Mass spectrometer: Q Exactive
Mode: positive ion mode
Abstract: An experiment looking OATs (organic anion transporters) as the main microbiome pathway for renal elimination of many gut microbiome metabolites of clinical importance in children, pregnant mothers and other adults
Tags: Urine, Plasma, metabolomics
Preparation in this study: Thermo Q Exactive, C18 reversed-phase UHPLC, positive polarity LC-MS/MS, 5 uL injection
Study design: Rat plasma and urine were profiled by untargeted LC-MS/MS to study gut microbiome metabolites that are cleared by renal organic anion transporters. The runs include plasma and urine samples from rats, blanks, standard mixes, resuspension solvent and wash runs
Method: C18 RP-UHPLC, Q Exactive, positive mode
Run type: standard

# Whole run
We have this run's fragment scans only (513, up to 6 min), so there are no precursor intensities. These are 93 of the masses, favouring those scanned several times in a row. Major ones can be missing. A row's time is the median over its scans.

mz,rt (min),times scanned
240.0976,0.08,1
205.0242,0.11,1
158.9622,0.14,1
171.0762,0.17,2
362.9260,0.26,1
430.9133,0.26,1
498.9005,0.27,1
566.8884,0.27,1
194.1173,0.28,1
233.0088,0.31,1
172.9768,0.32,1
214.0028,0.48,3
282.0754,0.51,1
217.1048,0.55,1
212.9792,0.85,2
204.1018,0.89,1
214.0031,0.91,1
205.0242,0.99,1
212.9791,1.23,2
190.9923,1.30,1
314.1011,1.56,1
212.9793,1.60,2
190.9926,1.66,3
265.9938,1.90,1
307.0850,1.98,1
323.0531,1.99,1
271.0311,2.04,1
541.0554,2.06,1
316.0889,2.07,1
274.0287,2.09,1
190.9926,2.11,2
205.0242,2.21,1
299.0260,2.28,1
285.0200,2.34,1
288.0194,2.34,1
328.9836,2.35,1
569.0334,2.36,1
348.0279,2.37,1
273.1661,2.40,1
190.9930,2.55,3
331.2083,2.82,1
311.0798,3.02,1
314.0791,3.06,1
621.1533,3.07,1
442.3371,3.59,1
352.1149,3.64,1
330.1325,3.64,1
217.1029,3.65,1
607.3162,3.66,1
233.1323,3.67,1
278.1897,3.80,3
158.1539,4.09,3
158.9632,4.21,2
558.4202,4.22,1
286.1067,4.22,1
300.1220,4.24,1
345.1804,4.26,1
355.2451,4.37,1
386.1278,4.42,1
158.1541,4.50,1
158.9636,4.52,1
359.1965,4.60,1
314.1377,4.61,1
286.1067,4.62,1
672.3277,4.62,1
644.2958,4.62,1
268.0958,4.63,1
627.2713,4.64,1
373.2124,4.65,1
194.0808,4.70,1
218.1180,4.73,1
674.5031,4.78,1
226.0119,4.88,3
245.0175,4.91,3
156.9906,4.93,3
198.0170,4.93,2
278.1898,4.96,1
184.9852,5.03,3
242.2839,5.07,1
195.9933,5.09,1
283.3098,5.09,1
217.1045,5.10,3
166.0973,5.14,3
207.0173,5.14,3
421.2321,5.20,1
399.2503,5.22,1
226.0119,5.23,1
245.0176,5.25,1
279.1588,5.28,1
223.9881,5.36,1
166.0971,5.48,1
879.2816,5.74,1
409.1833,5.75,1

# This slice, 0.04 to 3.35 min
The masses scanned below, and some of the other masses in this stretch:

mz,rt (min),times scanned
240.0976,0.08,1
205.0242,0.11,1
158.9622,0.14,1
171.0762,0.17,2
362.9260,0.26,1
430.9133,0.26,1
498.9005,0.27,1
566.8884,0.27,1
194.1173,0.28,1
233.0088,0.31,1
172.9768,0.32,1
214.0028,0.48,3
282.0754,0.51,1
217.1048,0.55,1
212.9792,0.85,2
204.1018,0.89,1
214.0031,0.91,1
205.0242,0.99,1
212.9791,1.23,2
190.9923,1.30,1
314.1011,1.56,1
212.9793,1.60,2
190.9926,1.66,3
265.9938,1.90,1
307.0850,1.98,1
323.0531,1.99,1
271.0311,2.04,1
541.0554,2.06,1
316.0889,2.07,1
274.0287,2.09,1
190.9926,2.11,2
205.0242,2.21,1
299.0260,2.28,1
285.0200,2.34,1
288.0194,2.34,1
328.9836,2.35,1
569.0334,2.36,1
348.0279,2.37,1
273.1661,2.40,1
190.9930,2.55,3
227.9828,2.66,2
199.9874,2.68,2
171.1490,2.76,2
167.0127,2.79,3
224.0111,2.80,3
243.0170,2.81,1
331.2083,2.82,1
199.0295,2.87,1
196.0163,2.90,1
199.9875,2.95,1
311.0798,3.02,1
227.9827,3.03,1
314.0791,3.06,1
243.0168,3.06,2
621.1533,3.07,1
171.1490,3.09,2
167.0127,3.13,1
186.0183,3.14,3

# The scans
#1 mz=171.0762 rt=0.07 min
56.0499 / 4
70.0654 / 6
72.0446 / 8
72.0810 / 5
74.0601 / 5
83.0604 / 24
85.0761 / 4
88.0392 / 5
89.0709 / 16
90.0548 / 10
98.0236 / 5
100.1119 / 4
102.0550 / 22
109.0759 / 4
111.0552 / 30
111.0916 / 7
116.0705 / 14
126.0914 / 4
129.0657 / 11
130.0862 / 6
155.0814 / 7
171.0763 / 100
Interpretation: Ion formula C7H11N2O3+; adduct and structure open.
Peak formulas, by exact mass: m/z 56.0499 C3H6N+ (C4H5NO3 lost); m/z 70.0654 C4H8N+ (C3H3NO3 lost); m/z 72.0446 C3H6NO+ (C4H5NO2 lost); m/z 72.0810 C4H10N+ (C3HNO3 lost); m/z 74.0601 C3H8NO+ (C4H3NO2 lost); m/z 83.0604 C4H7N2+ (C3H4O3 lost); m/z 85.0761 C4H9N2+ (C3H2O3 lost); m/z 88.0392 C3H6NO2+ (C4H5NO lost); m/z 89.0709 C3H9N2O+ (C4H2O2 lost); m/z 90.0548 C3H8NO2+ (C4H3NO lost); m/z 98.0236 C4H4NO2+ (C3H7NO lost); m/z 102.0550 C4H8NO2+ (C3H3NO lost); m/z 109.0759 C6H9N2+ (CH2O3 lost); m/z 111.0552 C5H7N2O+ (C2H4O2 lost); m/z 116.0705 C5H10NO2+ (C2HNO lost); m/z 129.0657 C5H9N2O2+ (C2H2O lost); m/z 171.0763 C7H11N2O3+ (precursor)

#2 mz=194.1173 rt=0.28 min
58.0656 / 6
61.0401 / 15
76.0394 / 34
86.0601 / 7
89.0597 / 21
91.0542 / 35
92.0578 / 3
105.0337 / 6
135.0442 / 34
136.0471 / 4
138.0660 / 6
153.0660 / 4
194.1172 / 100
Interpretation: Ion formula C11H16NO2+; adduct and structure open.
Peak formulas, by exact mass: m/z 58.0656 C3H8N+ (C8H8O2 lost); m/z 76.0394 C2H6NO2+ (C9H10 lost); m/z 86.0601 C4H8NO+ (C7H8O lost); m/z 91.0542 C7H7+ (C4H9NO2 lost); m/z 105.0337 C7H5O+ (C4H11NO lost); m/z 135.0442 C8H7O2+ (C3H9N lost); m/z 194.1172 C11H16NO2+ (precursor)

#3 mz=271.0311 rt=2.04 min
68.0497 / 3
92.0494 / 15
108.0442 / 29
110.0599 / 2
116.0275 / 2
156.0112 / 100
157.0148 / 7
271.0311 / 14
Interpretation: [M+H]+ of sulfamethizole (C9H10N4O2S2); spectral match. Cc1nnc(NS(=O)(=O)c2ccc(N)cc2)s1.
Peak formulas, by exact mass: m/z 92.0494 C6H6N+ (piece *c1ccc(N)cc1); m/z 108.0442 C6H6NO+ (C3H5N3OS2 lost); m/z 110.0599 C6H8NO+ (C3H3N3OS2 lost); m/z 116.0275 C3H6N3S+ (C6H5NO2S lost); m/z 156.0112 C6H6NO2S+ (piece *S(=O)(=O)c1ccc(N)cc1); m/z 271.0311 C9H11N4O2S2+ (precursor)

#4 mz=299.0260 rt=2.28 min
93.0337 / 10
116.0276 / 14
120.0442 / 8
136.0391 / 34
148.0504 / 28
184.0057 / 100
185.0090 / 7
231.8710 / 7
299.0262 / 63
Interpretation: Ion C10H11N4O3S2+, likely [M+H]+ of C10H10N4O3S2; structure open.
Ranked candidates for C10H10N4O3S2 [M+H]+: Cc1nnc(NS(=O)(=O)c2ccc(NC=O)cc2)s1 (in silico), p=0.22; other, p=0.78
Peak formulas, by exact mass: m/z 93.0337 C6H5O+; m/z 116.0276 C3H6N3S+ (C7H5NO3S lost); m/z 120.0442 C7H6NO+ (C3H5N3O2S2 lost); m/z 136.0391 C7H6NO2+ (C3H5N3OS2 lost); m/z 148.0504 C7H6N3O+ (C3H5NO2S2 lost); m/z 184.0057 C7H6NO3S+ (C3H5N3S lost); m/z 299.0262 C10H11N4O3S2+ (precursor)

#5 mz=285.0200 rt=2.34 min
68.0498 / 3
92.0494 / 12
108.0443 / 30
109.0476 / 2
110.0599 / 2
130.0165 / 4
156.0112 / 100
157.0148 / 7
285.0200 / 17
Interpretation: Ion formula C10H10ClN4O2S+; adduct and structure open. Likely class: Benzene and substituted derivatives.
Peak formulas, by exact mass: m/z 92.0494 C6H6N+ (C4H4ClN3O2S lost); m/z 108.0443 C6H6NO+ (C4H4ClN3OS lost); m/z 156.0112 C6H6NO2S+ (C4H4ClN3 lost); m/z 285.0200 C10H10ClN4O2S+ (precursor)

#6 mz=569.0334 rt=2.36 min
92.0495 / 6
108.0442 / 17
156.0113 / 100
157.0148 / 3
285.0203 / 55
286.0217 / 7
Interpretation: Ion formula C20H19Cl2N8O4S2+; adduct and structure open. Likely class: Benzene and substituted derivatives.
Peak formulas, by exact mass: m/z 92.0495 C6H6N+; m/z 108.0442 C6H6NO+

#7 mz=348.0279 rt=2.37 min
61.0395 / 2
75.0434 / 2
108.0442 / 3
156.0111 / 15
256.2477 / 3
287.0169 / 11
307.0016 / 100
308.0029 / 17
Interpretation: Formula only (level 4): ion C15H11FN3O2S2+; adduct uncertain.
Peak formulas, by exact mass: m/z 156.0111 C6H6NO2S+ (C9H5FN2S lost); m/z 307.0016 C13H8FN2O2S2+ (C2H3N lost)

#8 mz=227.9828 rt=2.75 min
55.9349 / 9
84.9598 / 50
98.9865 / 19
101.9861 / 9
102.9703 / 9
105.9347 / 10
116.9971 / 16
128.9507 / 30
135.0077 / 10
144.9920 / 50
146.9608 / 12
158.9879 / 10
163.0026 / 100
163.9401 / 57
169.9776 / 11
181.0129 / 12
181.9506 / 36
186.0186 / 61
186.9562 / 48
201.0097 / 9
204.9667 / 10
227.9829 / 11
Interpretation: Reads as inorganic or metal-containing ion.

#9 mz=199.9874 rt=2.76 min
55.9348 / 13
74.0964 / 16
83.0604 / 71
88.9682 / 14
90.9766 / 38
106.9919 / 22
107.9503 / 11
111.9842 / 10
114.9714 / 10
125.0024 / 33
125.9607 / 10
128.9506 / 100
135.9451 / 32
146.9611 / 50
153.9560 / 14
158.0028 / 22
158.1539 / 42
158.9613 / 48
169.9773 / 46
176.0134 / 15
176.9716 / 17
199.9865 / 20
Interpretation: Probably not a sample metabolite as such: iron adduct ion, FeC5H8N2O3+. A better scan would help confirm this.

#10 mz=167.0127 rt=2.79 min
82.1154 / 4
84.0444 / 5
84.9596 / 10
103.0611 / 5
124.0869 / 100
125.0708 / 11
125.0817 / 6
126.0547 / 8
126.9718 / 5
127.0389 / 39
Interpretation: No formula scored well. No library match.

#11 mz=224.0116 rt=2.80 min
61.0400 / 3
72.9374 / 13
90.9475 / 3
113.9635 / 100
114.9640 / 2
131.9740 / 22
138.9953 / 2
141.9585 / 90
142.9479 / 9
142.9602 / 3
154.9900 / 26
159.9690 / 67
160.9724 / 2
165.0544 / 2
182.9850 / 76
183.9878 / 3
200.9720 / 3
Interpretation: Reads as inorganic or metal-containing ion.

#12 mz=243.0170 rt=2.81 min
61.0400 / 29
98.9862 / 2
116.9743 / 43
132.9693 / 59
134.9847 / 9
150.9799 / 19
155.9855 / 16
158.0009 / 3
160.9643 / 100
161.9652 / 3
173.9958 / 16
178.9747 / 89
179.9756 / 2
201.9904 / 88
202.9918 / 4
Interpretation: Reads as inorganic or metal-containing ion.

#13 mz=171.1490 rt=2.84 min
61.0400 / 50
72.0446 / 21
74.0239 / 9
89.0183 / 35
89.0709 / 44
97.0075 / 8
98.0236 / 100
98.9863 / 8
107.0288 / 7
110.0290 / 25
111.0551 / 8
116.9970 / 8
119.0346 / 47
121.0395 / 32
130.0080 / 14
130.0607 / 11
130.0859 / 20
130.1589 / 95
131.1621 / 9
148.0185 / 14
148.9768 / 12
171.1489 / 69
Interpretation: Tentative composition C9H19N2O+. This spectrum alone may not be enough to confirm it. Much of the strong signal is not assigned to this ion.

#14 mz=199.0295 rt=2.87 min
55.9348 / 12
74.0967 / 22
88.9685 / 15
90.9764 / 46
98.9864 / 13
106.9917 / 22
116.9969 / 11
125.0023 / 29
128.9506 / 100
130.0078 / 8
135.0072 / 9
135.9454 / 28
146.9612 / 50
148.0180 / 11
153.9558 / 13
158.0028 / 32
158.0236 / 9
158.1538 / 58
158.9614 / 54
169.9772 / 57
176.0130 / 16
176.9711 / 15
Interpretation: Probably not a sample metabolite as such: iron adduct ion, FeC7H13NO2+.

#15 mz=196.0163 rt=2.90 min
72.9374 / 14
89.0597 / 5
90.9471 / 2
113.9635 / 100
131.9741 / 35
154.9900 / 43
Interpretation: Reads as inorganic or metal-containing ion.

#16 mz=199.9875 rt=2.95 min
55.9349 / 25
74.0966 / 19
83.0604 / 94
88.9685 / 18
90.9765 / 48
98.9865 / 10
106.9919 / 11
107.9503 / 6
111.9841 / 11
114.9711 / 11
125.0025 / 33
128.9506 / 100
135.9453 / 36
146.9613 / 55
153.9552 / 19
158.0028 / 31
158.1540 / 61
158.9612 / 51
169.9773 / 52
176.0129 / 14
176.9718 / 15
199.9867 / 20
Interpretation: Probably not a sample metabolite as such: iron adduct ion, FeC5H8N2O3+.

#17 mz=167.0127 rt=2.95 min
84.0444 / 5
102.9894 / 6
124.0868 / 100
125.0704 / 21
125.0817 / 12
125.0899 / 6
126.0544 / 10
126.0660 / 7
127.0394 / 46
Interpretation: No formula scored well. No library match.

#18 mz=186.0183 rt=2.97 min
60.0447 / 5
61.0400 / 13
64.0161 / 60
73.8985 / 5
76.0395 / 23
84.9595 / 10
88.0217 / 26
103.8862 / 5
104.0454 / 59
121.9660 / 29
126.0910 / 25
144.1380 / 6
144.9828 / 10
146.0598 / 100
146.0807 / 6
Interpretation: Tentative composition C5H9NNaO3S+. Another ion of the same compound would help confirm this.

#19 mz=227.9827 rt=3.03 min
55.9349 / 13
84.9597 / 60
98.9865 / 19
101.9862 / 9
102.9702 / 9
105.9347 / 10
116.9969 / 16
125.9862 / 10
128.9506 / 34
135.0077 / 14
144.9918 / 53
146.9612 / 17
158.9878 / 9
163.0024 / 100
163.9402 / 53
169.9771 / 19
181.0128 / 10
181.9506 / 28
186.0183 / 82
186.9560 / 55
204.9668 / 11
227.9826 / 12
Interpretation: Reads as inorganic or metal-containing ion.

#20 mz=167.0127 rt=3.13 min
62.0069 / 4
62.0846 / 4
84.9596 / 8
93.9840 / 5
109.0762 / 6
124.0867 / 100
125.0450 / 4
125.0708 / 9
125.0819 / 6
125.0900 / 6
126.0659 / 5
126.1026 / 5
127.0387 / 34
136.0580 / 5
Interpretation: Probably not a sample metabolite as such: iron adduct ion, FeC5H12ONa+. A better scan would help confirm this.

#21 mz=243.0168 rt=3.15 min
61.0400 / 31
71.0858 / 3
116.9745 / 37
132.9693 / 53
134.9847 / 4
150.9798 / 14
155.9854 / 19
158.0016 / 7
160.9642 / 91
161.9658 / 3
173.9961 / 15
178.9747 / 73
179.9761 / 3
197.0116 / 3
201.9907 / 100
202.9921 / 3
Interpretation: Reads as inorganic or metal-containing ion.

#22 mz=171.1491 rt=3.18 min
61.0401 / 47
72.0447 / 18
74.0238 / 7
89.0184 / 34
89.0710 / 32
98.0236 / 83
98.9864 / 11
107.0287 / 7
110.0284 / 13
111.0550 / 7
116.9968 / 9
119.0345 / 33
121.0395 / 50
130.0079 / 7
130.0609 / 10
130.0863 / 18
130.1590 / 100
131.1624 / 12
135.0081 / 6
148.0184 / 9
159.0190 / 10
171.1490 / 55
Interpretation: Tentative composition C9H19N2O+. This spectrum alone may not be enough to confirm it. Much of the strong signal is not assigned to this ion.

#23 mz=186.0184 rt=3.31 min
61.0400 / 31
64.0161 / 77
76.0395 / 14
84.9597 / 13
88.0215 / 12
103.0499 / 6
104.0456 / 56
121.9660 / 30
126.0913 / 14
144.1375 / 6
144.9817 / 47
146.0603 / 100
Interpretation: No formula scored well. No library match.

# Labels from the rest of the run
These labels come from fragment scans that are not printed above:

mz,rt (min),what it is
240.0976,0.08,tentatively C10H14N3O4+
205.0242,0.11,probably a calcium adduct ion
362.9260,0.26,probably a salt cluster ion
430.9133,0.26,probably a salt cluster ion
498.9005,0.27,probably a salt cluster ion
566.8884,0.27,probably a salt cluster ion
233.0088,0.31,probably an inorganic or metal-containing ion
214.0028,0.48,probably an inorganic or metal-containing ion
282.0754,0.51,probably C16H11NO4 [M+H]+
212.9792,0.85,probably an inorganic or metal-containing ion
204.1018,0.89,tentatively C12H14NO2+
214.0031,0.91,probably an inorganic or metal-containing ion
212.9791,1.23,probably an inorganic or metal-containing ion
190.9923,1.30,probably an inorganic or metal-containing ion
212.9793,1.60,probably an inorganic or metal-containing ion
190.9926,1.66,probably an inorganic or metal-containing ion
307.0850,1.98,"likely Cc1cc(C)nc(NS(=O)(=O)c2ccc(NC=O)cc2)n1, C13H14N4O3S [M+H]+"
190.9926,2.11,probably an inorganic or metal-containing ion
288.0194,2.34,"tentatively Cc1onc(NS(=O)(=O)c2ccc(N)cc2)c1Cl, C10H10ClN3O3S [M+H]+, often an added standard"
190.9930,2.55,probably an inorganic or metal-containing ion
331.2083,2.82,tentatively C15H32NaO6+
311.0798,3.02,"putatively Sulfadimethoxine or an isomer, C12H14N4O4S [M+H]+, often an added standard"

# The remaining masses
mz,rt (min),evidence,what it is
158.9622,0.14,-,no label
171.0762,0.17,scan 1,C7H11N2O3+
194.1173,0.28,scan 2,C11H16NO2+
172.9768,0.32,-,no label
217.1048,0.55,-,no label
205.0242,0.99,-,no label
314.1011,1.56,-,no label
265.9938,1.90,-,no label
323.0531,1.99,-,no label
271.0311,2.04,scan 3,"putatively sulfamethizole, C9H10N4O2S2 [M+H]+, often an added standard"
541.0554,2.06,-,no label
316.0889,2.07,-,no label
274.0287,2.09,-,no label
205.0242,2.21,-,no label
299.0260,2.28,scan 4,probably C10H10N4O3S2 [M+H]+
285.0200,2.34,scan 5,C10H10ClN4O2S+
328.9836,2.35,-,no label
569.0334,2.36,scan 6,C20H19Cl2N8O4S2+
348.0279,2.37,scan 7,C15H11FN3O2S2+
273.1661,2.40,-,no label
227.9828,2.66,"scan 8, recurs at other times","probably an inorganic or metal-containing ion (perhaps background, or a peak's tail)"
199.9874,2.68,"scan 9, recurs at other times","probably an iron adduct ion (perhaps background, or a peak's tail)"
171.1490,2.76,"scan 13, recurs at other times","tentatively C9H19N2O+ (the spectrum may be mixed) (perhaps background, or a peak's tail)"
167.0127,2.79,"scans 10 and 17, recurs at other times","no label (perhaps background, or a peak's tail)"
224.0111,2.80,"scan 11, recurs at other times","probably an inorganic or metal-containing ion (perhaps background, or a peak's tail)"
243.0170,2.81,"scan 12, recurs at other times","probably an inorganic or metal-containing ion (perhaps background, or a peak's tail)"
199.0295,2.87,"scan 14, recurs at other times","probably an iron adduct ion (perhaps background, or a peak's tail)"
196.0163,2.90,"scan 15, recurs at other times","probably an inorganic or metal-containing ion (perhaps background, or a peak's tail)"
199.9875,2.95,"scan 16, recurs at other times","probably an iron adduct ion (perhaps background, or a peak's tail)"
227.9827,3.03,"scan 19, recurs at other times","probably an inorganic or metal-containing ion (perhaps background, or a peak's tail)"
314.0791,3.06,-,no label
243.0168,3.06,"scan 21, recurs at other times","probably an inorganic or metal-containing ion (perhaps background, or a peak's tail)"
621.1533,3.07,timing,"probably [2M+H]+ of the molecule that gives 311.0798 (putatively Sulfadimethoxine or an isomer), often an added standard"
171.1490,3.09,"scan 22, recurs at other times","tentatively C9H19N2O+ (the spectrum may be mixed) (perhaps background, or a peak's tail)"
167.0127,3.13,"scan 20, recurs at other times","probably an iron adduct ion (perhaps background, or a peak's tail)"
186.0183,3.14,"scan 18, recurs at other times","tentatively C5H9NNaO3S+ (perhaps background, or a peak's tail)"

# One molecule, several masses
- At 3.02 min, 2 masses probably come from one molecule, putatively Sulfadimethoxine or an isomer (C12H14N4O4S), often an added standard: 311.0798 [M+H]+ and 621.1533 [2M+H]+.